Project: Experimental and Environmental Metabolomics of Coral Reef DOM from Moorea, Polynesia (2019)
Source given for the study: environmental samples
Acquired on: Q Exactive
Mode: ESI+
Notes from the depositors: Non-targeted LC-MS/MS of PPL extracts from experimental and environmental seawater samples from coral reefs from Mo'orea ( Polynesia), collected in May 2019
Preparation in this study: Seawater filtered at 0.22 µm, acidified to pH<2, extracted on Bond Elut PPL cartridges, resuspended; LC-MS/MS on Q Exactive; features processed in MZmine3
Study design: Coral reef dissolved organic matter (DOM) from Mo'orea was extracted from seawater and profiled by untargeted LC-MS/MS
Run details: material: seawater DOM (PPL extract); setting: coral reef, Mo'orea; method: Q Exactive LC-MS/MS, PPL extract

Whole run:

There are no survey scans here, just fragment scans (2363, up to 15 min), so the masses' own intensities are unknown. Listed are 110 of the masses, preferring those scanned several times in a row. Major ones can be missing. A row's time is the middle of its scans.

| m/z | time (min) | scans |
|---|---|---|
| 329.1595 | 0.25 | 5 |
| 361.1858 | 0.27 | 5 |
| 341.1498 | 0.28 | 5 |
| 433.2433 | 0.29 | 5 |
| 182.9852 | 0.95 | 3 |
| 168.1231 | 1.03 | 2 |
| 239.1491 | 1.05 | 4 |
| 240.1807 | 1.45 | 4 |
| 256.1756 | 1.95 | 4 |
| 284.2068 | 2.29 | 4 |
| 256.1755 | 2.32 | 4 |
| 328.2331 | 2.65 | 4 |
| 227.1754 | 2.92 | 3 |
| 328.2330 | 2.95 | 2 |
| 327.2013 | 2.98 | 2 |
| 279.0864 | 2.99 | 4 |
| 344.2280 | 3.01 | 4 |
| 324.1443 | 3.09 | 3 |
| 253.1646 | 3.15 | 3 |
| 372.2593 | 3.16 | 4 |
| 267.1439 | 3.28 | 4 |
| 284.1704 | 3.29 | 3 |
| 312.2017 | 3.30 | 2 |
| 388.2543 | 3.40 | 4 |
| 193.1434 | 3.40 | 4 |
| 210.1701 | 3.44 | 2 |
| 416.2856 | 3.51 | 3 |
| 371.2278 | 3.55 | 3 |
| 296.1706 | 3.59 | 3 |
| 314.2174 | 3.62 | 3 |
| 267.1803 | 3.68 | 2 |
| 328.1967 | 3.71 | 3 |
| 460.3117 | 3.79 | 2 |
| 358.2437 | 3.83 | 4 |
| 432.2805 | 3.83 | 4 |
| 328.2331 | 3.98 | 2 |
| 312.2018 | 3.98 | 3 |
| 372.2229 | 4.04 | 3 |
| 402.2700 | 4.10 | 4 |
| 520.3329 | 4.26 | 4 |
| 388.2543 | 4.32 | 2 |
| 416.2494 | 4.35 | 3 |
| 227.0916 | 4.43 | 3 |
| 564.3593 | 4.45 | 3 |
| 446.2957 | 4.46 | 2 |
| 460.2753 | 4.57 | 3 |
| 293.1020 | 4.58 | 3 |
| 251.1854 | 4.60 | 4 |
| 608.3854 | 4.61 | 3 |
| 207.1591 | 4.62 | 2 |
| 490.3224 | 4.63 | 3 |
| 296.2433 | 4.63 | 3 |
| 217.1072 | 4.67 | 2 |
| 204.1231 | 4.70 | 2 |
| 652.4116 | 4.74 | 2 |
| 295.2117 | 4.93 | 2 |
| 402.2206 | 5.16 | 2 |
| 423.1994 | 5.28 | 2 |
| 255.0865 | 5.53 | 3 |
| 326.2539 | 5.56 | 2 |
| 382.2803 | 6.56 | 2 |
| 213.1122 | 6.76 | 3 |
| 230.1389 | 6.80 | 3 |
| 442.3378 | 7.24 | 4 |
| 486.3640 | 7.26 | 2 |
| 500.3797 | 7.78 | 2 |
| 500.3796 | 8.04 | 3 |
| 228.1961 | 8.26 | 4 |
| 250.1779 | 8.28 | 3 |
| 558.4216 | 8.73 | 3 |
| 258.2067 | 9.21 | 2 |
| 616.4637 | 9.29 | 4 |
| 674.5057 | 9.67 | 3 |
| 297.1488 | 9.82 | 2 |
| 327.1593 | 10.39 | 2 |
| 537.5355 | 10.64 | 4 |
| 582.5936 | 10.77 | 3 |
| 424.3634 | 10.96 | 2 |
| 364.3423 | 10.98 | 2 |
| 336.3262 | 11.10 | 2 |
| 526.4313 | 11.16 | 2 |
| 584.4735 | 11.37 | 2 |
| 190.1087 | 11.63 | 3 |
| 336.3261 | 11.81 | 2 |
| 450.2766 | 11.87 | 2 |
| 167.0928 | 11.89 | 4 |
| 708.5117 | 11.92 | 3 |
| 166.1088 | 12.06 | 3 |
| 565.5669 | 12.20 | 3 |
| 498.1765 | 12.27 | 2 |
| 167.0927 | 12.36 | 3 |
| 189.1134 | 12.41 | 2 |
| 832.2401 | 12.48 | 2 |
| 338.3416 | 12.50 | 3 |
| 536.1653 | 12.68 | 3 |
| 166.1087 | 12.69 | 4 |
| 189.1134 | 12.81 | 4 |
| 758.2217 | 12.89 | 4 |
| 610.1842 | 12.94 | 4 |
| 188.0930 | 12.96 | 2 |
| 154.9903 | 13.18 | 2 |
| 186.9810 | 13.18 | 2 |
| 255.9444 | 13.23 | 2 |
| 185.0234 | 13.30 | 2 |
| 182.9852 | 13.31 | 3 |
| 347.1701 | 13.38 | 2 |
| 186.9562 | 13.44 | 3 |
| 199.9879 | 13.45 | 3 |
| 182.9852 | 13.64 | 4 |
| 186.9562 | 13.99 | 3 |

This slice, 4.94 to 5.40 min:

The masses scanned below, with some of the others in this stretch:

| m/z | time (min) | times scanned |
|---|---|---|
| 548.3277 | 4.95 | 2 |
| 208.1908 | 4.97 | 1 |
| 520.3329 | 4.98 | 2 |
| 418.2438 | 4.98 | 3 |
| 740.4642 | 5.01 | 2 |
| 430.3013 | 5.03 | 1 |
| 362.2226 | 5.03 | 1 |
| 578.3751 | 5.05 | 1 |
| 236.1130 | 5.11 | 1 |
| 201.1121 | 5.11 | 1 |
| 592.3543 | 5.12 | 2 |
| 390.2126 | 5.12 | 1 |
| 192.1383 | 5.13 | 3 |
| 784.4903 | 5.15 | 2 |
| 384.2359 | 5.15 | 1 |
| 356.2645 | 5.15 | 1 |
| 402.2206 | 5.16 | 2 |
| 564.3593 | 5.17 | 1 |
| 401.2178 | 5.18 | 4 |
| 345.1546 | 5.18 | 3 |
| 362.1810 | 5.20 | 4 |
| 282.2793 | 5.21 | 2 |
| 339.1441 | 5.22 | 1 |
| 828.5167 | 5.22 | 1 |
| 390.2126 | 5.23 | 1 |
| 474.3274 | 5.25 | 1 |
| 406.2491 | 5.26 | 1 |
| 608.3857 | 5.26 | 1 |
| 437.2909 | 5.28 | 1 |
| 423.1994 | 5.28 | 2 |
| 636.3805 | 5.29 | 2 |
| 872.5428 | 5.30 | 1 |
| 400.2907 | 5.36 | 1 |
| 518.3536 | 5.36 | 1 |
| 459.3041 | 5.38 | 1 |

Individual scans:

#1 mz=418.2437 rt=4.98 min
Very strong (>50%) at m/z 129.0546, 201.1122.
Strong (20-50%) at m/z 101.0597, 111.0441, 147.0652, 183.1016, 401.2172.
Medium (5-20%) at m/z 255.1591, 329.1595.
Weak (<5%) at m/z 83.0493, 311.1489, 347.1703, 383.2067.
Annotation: Tentative: (AA-BD)2 cylic (C20H32O8, [M+NH4]+), O=C1CCCCC(=O)OCCCCOC(=O)CCCCC(=O)OCCCCO1, or a close isomer.
Fragment ions:
- m/z 401.2172 C20H33O8+
- m/z 255.1591 C14H23O4+
- m/z 201.1122 C10H17O4+
- m/z 183.1016 C10H15O3+
- m/z 147.0652 C6H11O4+
- m/z 129.0546 C6H9O3+
- m/z 111.0441 C6H7O2+
- m/z 101.0597 C5H9O2+
- m/z 83.0493 C5H7O+

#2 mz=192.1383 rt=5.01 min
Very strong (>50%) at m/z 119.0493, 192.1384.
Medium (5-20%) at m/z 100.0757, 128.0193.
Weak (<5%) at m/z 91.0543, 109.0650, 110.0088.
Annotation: Composition C12H18NO+; not identified further.
Fragment ions:
- m/z 192.1384 C12H18NO+ precursor
- m/z 119.0493 C8H7O+
- m/z 100.0757 C5H10NO+

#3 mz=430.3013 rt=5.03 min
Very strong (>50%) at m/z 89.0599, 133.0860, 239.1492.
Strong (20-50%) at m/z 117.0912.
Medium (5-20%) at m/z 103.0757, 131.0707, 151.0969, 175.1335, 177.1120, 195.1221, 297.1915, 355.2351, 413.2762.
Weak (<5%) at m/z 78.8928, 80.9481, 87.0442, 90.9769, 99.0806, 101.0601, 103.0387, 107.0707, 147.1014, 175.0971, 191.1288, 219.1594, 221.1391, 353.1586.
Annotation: Likely formula C19H40O9 ([M+NH4]+, ion C19H44NO9+).
Fragment ions:
- m/z 297.1915 C13H29O7+
- m/z 239.1492 C10H23O6+
- m/z 195.1221 C8H19O5+
- m/z 177.1120 C8H17O4+
- m/z 175.1335 C9H19O3+
- m/z 151.0969 C6H15O4+
- m/z 133.0860 C6H13O3+
- m/z 131.0707 C6H11O3+
- m/z 117.0912 C6H13O2+
- m/z 103.0757 C5H11O2+
- m/z 89.0599 C4H9O2+
- m/z 87.0442 C4H7O2+

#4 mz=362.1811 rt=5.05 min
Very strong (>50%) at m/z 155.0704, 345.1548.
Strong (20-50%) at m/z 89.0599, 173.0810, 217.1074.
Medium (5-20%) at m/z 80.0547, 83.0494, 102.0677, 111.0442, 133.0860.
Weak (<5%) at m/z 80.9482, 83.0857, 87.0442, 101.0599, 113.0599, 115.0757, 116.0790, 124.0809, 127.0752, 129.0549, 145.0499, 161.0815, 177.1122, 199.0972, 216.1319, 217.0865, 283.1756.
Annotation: Likely formula C16H24O8 ([M+NH4]+, ion C16H28NO8+).
Candidates for C16H24O8 [M+NH4]+, with the chance of each:
- 1,4,11,14-tetraoxacycloicosane-5,10,15,20-tetrone, O=C1CCCCC(=O)OCCOC(=O)CCCCC(=O)OCCO1: 0.43
- 1,6,11,16-tetraoxacycloicosane-2,5,12,15-tetrone, O=C1CCC(=O)OCCCCOC(=O)CCC(=O)OCCCCO1: 0.03
- none of these: 0.54
Fragment ions:
- m/z 345.1548 C16H25O8+
- m/z 217.1074 C10H17O5+
- m/z 173.0810 C8H13O4+
- m/z 155.0704 C8H11O3+
- m/z 133.0860 C6H13O3+
- m/z 111.0442 C6H7O2+
- m/z 89.0599 C4H9O2+
- m/z 83.0494 C5H7O+

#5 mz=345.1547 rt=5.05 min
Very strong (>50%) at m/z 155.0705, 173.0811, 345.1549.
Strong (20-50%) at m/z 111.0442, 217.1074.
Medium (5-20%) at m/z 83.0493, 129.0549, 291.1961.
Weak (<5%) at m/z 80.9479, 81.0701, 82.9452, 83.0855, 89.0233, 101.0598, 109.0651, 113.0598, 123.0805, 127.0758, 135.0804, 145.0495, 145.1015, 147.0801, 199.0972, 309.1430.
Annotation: Composition C16H25O8+; not identified further.
Fragment ions:
- m/z 345.1549 C16H25O8+ precursor
- m/z 217.1074 C10H17O5+
- m/z 173.0811 C8H13O4+
- m/z 155.0705 C8H11O3+
- m/z 129.0549 C6H9O3+
- m/z 123.0805 C8H11O+
- m/z 113.0598 C6H9O2+
- m/z 111.0442 C6H7O2+
- m/z 109.0651 C7H9O+
- m/z 101.0598 C5H9O2+
- m/z 83.0493 C5H7O+

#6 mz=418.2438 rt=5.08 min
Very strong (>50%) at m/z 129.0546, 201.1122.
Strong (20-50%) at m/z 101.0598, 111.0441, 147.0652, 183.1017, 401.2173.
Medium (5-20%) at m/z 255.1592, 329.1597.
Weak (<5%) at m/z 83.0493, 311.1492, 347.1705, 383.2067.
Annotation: Formula C20H32O8, ion [M+NH4]+. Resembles (AA-BD)2 cylic (O=C1CCCCC(=O)OCCCCOC(=O)CCCCC(=O)OCCCCO1) but not peak for peak; possibly an isomer.
Fragment ions:
- m/z 401.2173 C20H33O8+
- m/z 255.1592 C14H23O4+
- m/z 201.1122 C10H17O4+
- m/z 183.1017 C10H15O3+
- m/z 147.0652 C6H11O4+
- m/z 129.0546 C6H9O3+
- m/z 111.0441 C6H7O2+
- m/z 101.0598 C5H9O2+
- m/z 83.0493 C5H7O+

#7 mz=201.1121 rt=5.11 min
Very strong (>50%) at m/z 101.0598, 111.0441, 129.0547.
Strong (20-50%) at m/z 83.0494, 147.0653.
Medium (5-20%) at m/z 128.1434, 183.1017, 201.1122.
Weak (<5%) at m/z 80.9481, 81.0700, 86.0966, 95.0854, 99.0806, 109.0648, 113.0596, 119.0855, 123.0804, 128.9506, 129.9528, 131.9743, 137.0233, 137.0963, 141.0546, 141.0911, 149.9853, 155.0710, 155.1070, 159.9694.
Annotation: Composition C10H17O4+; not identified further.
Fragment ions:
- m/z 201.1122 C10H17O4+ precursor
- m/z 183.1017 C10H15O3+
- m/z 147.0653 C6H11O4+
- m/z 129.0547 C6H9O3+
- m/z 111.0441 C6H7O2+
- m/z 101.0598 C5H9O2+
- m/z 83.0494 C5H7O+

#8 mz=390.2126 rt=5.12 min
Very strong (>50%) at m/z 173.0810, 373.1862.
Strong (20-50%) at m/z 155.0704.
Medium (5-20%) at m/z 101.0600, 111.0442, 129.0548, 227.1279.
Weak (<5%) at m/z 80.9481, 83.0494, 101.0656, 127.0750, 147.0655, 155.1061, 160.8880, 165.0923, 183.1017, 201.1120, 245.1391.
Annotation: Likely formula C18H28O8 ([M+NH4]+, ion C18H32NO8+). Likely class: Carboxylic acids and derivatives.
Candidates for C18H28O8 [M+NH4]+, with the chance of each:
- O=C1CCCCC(=O)OCCOC(=O)CCCCC(=O)OCCCCO1 (in silico): 0.11
- none of these: 0.89
Fragment ions:
- m/z 373.1862 C18H29O8+
- m/z 245.1391 C12H21O5+
- m/z 227.1279 C12H19O4+
- m/z 183.1017 C10H15O3+
- m/z 173.0810 C8H13O4+
- m/z 155.0704 C8H11O3+
- m/z 129.0548 C6H9O3+
- m/z 111.0442 C6H7O2+
- m/z 101.0600 C5H9O2+
- m/z 83.0494 C5H7O+

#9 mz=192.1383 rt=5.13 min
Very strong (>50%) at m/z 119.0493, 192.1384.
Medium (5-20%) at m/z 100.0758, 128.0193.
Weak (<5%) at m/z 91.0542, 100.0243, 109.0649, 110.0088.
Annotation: Composition C12H18NO+; not identified further.
Fragment ions:
- m/z 192.1384 C12H18NO+ precursor
- m/z 119.0493 C8H7O+
- m/z 100.0758 C5H10NO+

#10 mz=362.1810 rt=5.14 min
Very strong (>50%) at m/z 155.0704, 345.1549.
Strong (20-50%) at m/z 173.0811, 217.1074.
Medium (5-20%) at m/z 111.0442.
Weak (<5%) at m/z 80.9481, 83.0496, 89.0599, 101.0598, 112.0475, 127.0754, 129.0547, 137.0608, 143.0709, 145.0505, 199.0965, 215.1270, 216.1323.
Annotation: Likely formula C16H24O8 ([M+NH4]+, ion C16H28NO8+).
Candidates for C16H24O8 [M+NH4]+, with the chance of each:
- 1,4,11,14-tetraoxacycloicosane-5,10,15,20-tetrone, O=C1CCCCC(=O)OCCOC(=O)CCCCC(=O)OCCO1: 0.44
- 1,6,11,16-tetraoxacycloicosane-2,5,12,15-tetrone, O=C1CCC(=O)OCCCCOC(=O)CCC(=O)OCCCCO1: 0.03
- none of these: 0.53
Fragment ions:
- m/z 345.1549 C16H25O8+
- m/z 217.1074 C10H17O5+
- m/z 173.0811 C8H13O4+
- m/z 155.0704 C8H11O3+
- m/z 111.0442 C6H7O2+
- m/z 83.0496 C5H7O+

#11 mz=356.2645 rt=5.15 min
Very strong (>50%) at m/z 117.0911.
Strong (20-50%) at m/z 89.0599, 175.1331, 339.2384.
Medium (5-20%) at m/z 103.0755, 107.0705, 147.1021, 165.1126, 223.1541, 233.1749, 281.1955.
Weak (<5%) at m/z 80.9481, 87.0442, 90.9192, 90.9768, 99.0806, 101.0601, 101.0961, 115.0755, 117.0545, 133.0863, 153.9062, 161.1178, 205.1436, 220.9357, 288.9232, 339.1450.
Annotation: Likely formula C16H34O7 ([M+NH4]+, ion C16H38NO7+).
Candidates for C16H34O7 [M+NH4]+, with the chance of each:
- CC(CO)OCC(C)OCC(C)OCC(C)OCCOCCO (in silico): 0.14
- CC(O)COC(C)COC(C)COC(C)COCCOCCO: 0.11
- OCCCOCCCOCCCOCCCOCCOCCO (in silico): 0.03
- none of these: 0.72
Fragment ions:
- m/z 339.2384 C16H35O7+
- m/z 281.1955 C13H29O6+
- m/z 223.1541 C10H23O5+
- m/z 175.1331 C9H19O3+
- m/z 165.1126 C7H17O4+
- m/z 147.1021 C7H15O3+
- m/z 117.0911 C6H13O2+
- m/z 107.0705 C4H11O3+
- m/z 103.0755 C5H11O2+
- m/z 101.0961 C6H13O+
- m/z 99.0806 C6H11O+
- m/z 89.0599 C4H9O2+

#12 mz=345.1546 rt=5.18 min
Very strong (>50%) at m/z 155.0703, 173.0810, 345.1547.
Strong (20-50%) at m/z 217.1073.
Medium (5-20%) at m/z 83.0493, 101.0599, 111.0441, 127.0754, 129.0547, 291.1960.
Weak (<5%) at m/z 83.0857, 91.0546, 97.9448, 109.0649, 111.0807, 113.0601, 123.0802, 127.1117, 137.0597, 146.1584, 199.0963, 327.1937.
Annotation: Composition C16H25O8+; not identified further.
Fragment ions:
- m/z 345.1547 C16H25O8+ precursor
- m/z 217.1073 C10H17O5+
- m/z 173.0810 C8H13O4+
- m/z 155.0703 C8H11O3+
- m/z 129.0547 C6H9O3+
- m/z 127.0754 C7H11O2+
- m/z 123.0802 C8H11O+
- m/z 111.0441 C6H7O2+
- m/z 101.0599 C5H9O2+
- m/z 83.0493 C5H7O+

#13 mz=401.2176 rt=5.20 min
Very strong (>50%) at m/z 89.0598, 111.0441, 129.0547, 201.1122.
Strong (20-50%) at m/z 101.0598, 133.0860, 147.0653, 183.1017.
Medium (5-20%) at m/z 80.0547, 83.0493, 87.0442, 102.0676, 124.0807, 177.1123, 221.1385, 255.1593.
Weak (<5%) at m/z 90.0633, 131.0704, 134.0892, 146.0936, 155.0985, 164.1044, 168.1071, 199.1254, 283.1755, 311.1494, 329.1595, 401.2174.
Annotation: Composition C20H33O8+; not identified further.
Fragment ions:
- m/z 401.2174 C20H33O8+ precursor
- m/z 255.1593 C14H23O4+
- m/z 221.1385 C10H21O5+
- m/z 201.1122 C10H17O4+
- m/z 183.1017 C10H15O3+
- m/z 177.1123 C8H17O4+
- m/z 147.0653 C6H11O4+
- m/z 133.0860 C6H13O3+
- m/z 129.0547 C6H9O3+
- m/z 111.0441 C6H7O2+
- m/z 101.0598 C5H9O2+
- m/z 89.0598 C4H9O2+
- m/z 87.0442 C4H7O2+
- m/z 83.0493 C5H7O+

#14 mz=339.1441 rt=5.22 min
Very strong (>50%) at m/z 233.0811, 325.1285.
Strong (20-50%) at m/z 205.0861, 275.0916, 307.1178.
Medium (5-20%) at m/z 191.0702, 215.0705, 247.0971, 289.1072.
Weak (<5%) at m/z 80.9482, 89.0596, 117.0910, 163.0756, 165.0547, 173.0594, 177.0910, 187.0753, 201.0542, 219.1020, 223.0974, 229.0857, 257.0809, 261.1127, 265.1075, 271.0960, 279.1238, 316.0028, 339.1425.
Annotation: Likely formula C17H22O7 ([M+H]+, ion C17H23O7+).
Fragment ions:
- m/z 339.1425 C17H23O7+ precursor
- m/z 325.1285 C16H21O7+
- m/z 307.1178 C16H19O6+
- m/z 289.1072 C16H17O5+
- m/z 275.0916 C15H15O5+
- m/z 247.0971 C14H15O4+
- m/z 233.0811 C13H13O4+
- m/z 205.0861 C12H13O3+
- m/z 191.0702 C11H11O3+
- m/z 187.0753 C12H11O2+

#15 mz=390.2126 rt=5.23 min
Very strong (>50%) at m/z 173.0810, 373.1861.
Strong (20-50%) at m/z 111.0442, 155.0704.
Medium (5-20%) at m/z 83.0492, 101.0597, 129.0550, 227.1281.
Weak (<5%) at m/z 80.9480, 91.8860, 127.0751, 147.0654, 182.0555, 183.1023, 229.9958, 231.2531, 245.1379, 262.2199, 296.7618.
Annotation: Likely formula C18H28O8 ([M+NH4]+, ion C18H32NO8+).
Candidates for C18H28O8 [M+NH4]+, with the chance of each:
- O=C1CCCCC(=O)OCCOC(=O)CCCCC(=O)OCCCCO1 (in silico): 0.11
- none of these: 0.89
Fragment ions:
- m/z 373.1861 C18H29O8+
- m/z 245.1379 C12H21O5+
- m/z 227.1281 C12H19O4+
- m/z 173.0810 C8H13O4+
- m/z 155.0704 C8H11O3+
- m/z 147.0654 C6H11O4+
- m/z 129.0550 C6H9O3+
- m/z 111.0442 C6H7O2+
- m/z 101.0597 C5H9O2+
- m/z 83.0492 C5H7O+

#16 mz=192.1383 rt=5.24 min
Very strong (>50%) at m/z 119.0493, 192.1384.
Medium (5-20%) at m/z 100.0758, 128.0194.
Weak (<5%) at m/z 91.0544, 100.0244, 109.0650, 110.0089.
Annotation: Composition C12H18NO+; not identified further.
Fragment ions:
- m/z 192.1384 C12H18NO+ precursor
- m/z 119.0493 C8H7O+
- m/z 100.0758 C5H10NO+

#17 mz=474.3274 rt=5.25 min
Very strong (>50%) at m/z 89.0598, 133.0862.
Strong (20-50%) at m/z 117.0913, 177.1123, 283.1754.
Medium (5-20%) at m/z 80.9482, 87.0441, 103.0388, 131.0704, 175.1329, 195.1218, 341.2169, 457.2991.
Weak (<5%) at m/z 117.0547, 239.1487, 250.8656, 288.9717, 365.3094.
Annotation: Likely formula C21H44O10 ([M+NH4]+, ion C21H48NO10+). Likely class: Organooxygen compounds.
Candidates for C21H44O10 [M+NH4]+, with the chance of each:
- CC(CO)OCC(C)OCC(C)OCCOCCOCCOCCOCCOCCO (in silico): 0.15
- CC(O)COC(C)COC(C)COCCOCCOCCOCCOCCOCCO (in silico): 0.04
- none of these: 0.81
Fragment ions:
- m/z 341.2169 C15H33O8+
- m/z 283.1754 C12H27O7+
- m/z 239.1487 C10H23O6+
- m/z 177.1123 C8H17O4+
- m/z 175.1329 C9H19O3+
- m/z 133.0862 C6H13O3+
- m/z 131.0704 C6H11O3+
- m/z 117.0913 C6H13O2+
- m/z 117.0547 C5H9O3+
- m/z 103.0388 C4H7O3+
- m/z 89.0598 C4H9O2+
- m/z 87.0441 C4H7O2+

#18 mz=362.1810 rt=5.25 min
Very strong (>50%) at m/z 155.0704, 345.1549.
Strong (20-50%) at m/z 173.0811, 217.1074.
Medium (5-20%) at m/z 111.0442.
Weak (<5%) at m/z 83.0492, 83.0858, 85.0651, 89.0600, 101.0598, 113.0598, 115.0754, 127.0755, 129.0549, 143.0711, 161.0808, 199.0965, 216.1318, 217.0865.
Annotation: Likely formula C16H24O8 ([M+NH4]+, ion C16H28NO8+).
Candidates for C16H24O8 [M+NH4]+, with the chance of each:
- 1,4,11,14-tetraoxacycloicosane-5,10,15,20-tetrone, O=C1CCCCC(=O)OCCOC(=O)CCCCC(=O)OCCO1: 0.44
- 1,6,11,16-tetraoxacycloicosane-2,5,12,15-tetrone, O=C1CCC(=O)OCCCCOC(=O)CCC(=O)OCCCCO1: 0.03
- none of these: 0.53
Fragment ions:
- m/z 345.1549 C16H25O8+
- m/z 217.1074 C10H17O5+
- m/z 173.0811 C8H13O4+
- m/z 155.0704 C8H11O3+
- m/z 111.0442 C6H7O2+

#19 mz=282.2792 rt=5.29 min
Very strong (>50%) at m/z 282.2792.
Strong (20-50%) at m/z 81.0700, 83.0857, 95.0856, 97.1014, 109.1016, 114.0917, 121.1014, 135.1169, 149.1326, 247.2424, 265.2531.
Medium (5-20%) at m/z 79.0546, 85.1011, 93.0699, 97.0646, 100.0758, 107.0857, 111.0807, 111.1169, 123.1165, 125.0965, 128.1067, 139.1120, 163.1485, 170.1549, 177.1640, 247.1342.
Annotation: [M+H]+ of C18H35NO. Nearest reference: FA 18:1 amide; the fit is partial.
Fragment ions:
- m/z 282.2792 C18H36NO+ precursor
- m/z 265.2531 C18H33O+
- m/z 247.2424 C18H31+
- m/z 170.1549 C10H20NO+
- m/z 149.1326 C11H17+
- m/z 139.1120 C9H15O+
- m/z 135.1169 C10H15+
- m/z 128.1067 C7H14NO+
- m/z 125.0965 C8H13O+
- m/z 123.1165 C9H15+
- m/z 121.1014 C9H13+
- m/z 114.0917 C6H12NO+
- m/z 111.1169 C8H15+
- m/z 111.0807 C7H11O+
- m/z 109.1016 C8H13+
- m/z 107.0857 C8H11+
- m/z 100.0758 C5H10NO+
- m/z 97.1014 C7H13+
- m/z 97.0646 C6H9O+
- m/z 95.0856 C7H11+
- m/z 93.0699 C7H9+
- m/z 85.1011 C6H13+
- m/z 83.0857 C6H11+
- m/z 81.0700 C6H9+

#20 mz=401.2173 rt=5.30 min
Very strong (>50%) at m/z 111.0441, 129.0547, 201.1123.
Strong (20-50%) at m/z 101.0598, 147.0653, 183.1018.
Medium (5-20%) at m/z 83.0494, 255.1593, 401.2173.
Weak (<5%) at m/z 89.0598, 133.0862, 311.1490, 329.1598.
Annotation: Composition C20H33O8+; not identified further.
Fragment ions:
- m/z 401.2173 C20H33O8+ precursor
- m/z 255.1593 C14H23O4+
- m/z 201.1123 C10H17O4+
- m/z 183.1018 C10H15O3+
- m/z 147.0653 C6H11O4+
- m/z 129.0547 C6H9O3+
- m/z 111.0441 C6H7O2+
- m/z 101.0598 C5H9O2+
- m/z 83.0494 C5H7O+

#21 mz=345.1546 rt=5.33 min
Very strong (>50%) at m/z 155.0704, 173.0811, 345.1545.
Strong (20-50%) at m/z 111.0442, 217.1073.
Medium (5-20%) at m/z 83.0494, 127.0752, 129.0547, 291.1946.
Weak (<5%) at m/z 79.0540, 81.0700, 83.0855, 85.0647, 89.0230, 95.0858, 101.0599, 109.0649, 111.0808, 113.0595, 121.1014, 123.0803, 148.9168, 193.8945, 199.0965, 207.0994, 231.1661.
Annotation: Composition C16H25O8+; not identified further.
Fragment ions:
- m/z 345.1545 C16H25O8+ precursor
- m/z 217.1073 C10H17O5+
- m/z 173.0811 C8H13O4+
- m/z 155.0704 C8H11O3+
- m/z 129.0547 C6H9O3+
- m/z 127.0752 C7H11O2+
- m/z 111.0442 C6H7O2+
- m/z 109.0649 C7H9O+
- m/z 101.0599 C5H9O2+
- m/z 83.0494 C5H7O+

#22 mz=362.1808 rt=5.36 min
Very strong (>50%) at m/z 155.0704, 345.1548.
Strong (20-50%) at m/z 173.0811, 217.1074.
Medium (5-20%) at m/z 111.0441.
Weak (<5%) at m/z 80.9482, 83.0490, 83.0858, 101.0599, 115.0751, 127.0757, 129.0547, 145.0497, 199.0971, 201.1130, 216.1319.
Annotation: Likely formula C16H24O8 ([M+NH4]+, ion C16H28NO8+). Likely class: Carboxylic acids and derivatives.
Candidates for C16H24O8 [M+NH4]+, with the chance of each:
- 1,4,11,14-tetraoxacycloicosane-5,10,15,20-tetrone, O=C1CCCCC(=O)OCCOC(=O)CCCCC(=O)OCCO1: 0.44
- 1,6,11,16-tetraoxacycloicosane-2,5,12,15-tetrone, O=C1CCC(=O)OCCCCOC(=O)CCC(=O)OCCCCO1: 0.03
- none of these: 0.53
Fragment ions:
- m/z 345.1548 C16H25O8+
- m/z 217.1074 C10H17O5+
- m/z 173.0811 C8H13O4+
- m/z 155.0704 C8H11O3+
- m/z 111.0441 C6H7O2+

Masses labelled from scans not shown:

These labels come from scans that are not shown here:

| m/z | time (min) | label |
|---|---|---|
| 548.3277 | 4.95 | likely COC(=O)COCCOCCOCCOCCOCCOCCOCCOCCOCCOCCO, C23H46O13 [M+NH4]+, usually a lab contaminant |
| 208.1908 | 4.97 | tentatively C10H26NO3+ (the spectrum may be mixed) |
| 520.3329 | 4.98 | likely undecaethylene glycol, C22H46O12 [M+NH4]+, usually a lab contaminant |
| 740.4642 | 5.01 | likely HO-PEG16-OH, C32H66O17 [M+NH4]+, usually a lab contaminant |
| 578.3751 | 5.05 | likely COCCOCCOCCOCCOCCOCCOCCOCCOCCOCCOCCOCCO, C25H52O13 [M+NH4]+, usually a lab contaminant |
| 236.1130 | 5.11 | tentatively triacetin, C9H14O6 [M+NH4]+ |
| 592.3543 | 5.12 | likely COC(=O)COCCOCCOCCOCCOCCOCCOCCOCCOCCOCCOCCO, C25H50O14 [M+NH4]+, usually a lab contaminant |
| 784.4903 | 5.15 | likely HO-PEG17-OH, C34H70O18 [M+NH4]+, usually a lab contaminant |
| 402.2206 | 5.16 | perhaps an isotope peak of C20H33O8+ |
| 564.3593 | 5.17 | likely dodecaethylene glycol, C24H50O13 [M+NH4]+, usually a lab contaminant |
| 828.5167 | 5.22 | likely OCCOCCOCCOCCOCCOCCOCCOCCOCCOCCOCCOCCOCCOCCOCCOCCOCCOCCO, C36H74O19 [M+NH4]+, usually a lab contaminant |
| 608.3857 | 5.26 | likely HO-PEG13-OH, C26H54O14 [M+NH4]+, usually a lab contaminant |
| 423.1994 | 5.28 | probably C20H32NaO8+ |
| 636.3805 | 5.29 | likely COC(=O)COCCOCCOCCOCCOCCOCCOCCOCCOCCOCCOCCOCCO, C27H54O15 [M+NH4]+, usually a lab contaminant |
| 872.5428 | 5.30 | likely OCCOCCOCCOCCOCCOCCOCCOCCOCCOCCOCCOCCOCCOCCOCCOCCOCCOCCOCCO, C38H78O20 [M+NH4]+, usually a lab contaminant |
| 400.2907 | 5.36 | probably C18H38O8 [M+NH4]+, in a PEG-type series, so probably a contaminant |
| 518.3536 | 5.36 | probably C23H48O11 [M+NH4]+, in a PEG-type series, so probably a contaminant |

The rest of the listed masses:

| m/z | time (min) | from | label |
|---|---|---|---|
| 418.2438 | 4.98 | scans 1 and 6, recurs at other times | tentatively (AA-BD)2 cylic or an isomer, C20H32O8 [M+NH4]+, usually a lab contaminant (perhaps background, or a peak's tail) |
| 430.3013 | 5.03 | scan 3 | probably C19H40O9 [M+NH4]+, in a PEG-type series, so probably a contaminant |
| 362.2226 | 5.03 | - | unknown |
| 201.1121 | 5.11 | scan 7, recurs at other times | C10H17O4+ (perhaps background, or a peak's tail) |
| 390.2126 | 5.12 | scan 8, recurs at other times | probably C18H28O8 [M+NH4]+ (perhaps background, or a peak's tail) |
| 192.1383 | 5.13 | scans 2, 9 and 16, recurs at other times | C12H18NO+ (perhaps background, or a peak's tail) |
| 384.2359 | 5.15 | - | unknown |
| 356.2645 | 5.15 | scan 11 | probably C16H34O7 [M+NH4]+, in a PEG-type series, so probably a contaminant |
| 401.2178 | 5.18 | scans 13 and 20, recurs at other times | C20H33O8+ (perhaps background, or a peak's tail) |
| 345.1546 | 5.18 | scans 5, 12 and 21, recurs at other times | C16H25O8+ (perhaps background, or a peak's tail) |
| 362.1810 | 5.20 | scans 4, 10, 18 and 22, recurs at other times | probably C16H24O8 [M+NH4]+ (perhaps background, or a peak's tail) |
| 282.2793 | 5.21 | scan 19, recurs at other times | tentatively FA 18:1 amide or an isomer, C18H35NO [M+H]+, usually a lab contaminant (perhaps background, or a peak's tail) |
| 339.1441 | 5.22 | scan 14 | probably C17H22O7 [M+H]+ |
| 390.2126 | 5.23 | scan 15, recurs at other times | probably C18H28O8 [M+NH4]+ (perhaps background, or a peak's tail) |
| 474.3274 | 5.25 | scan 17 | probably C21H44O10 [M+NH4]+, in a PEG-type series, so probably a contaminant |
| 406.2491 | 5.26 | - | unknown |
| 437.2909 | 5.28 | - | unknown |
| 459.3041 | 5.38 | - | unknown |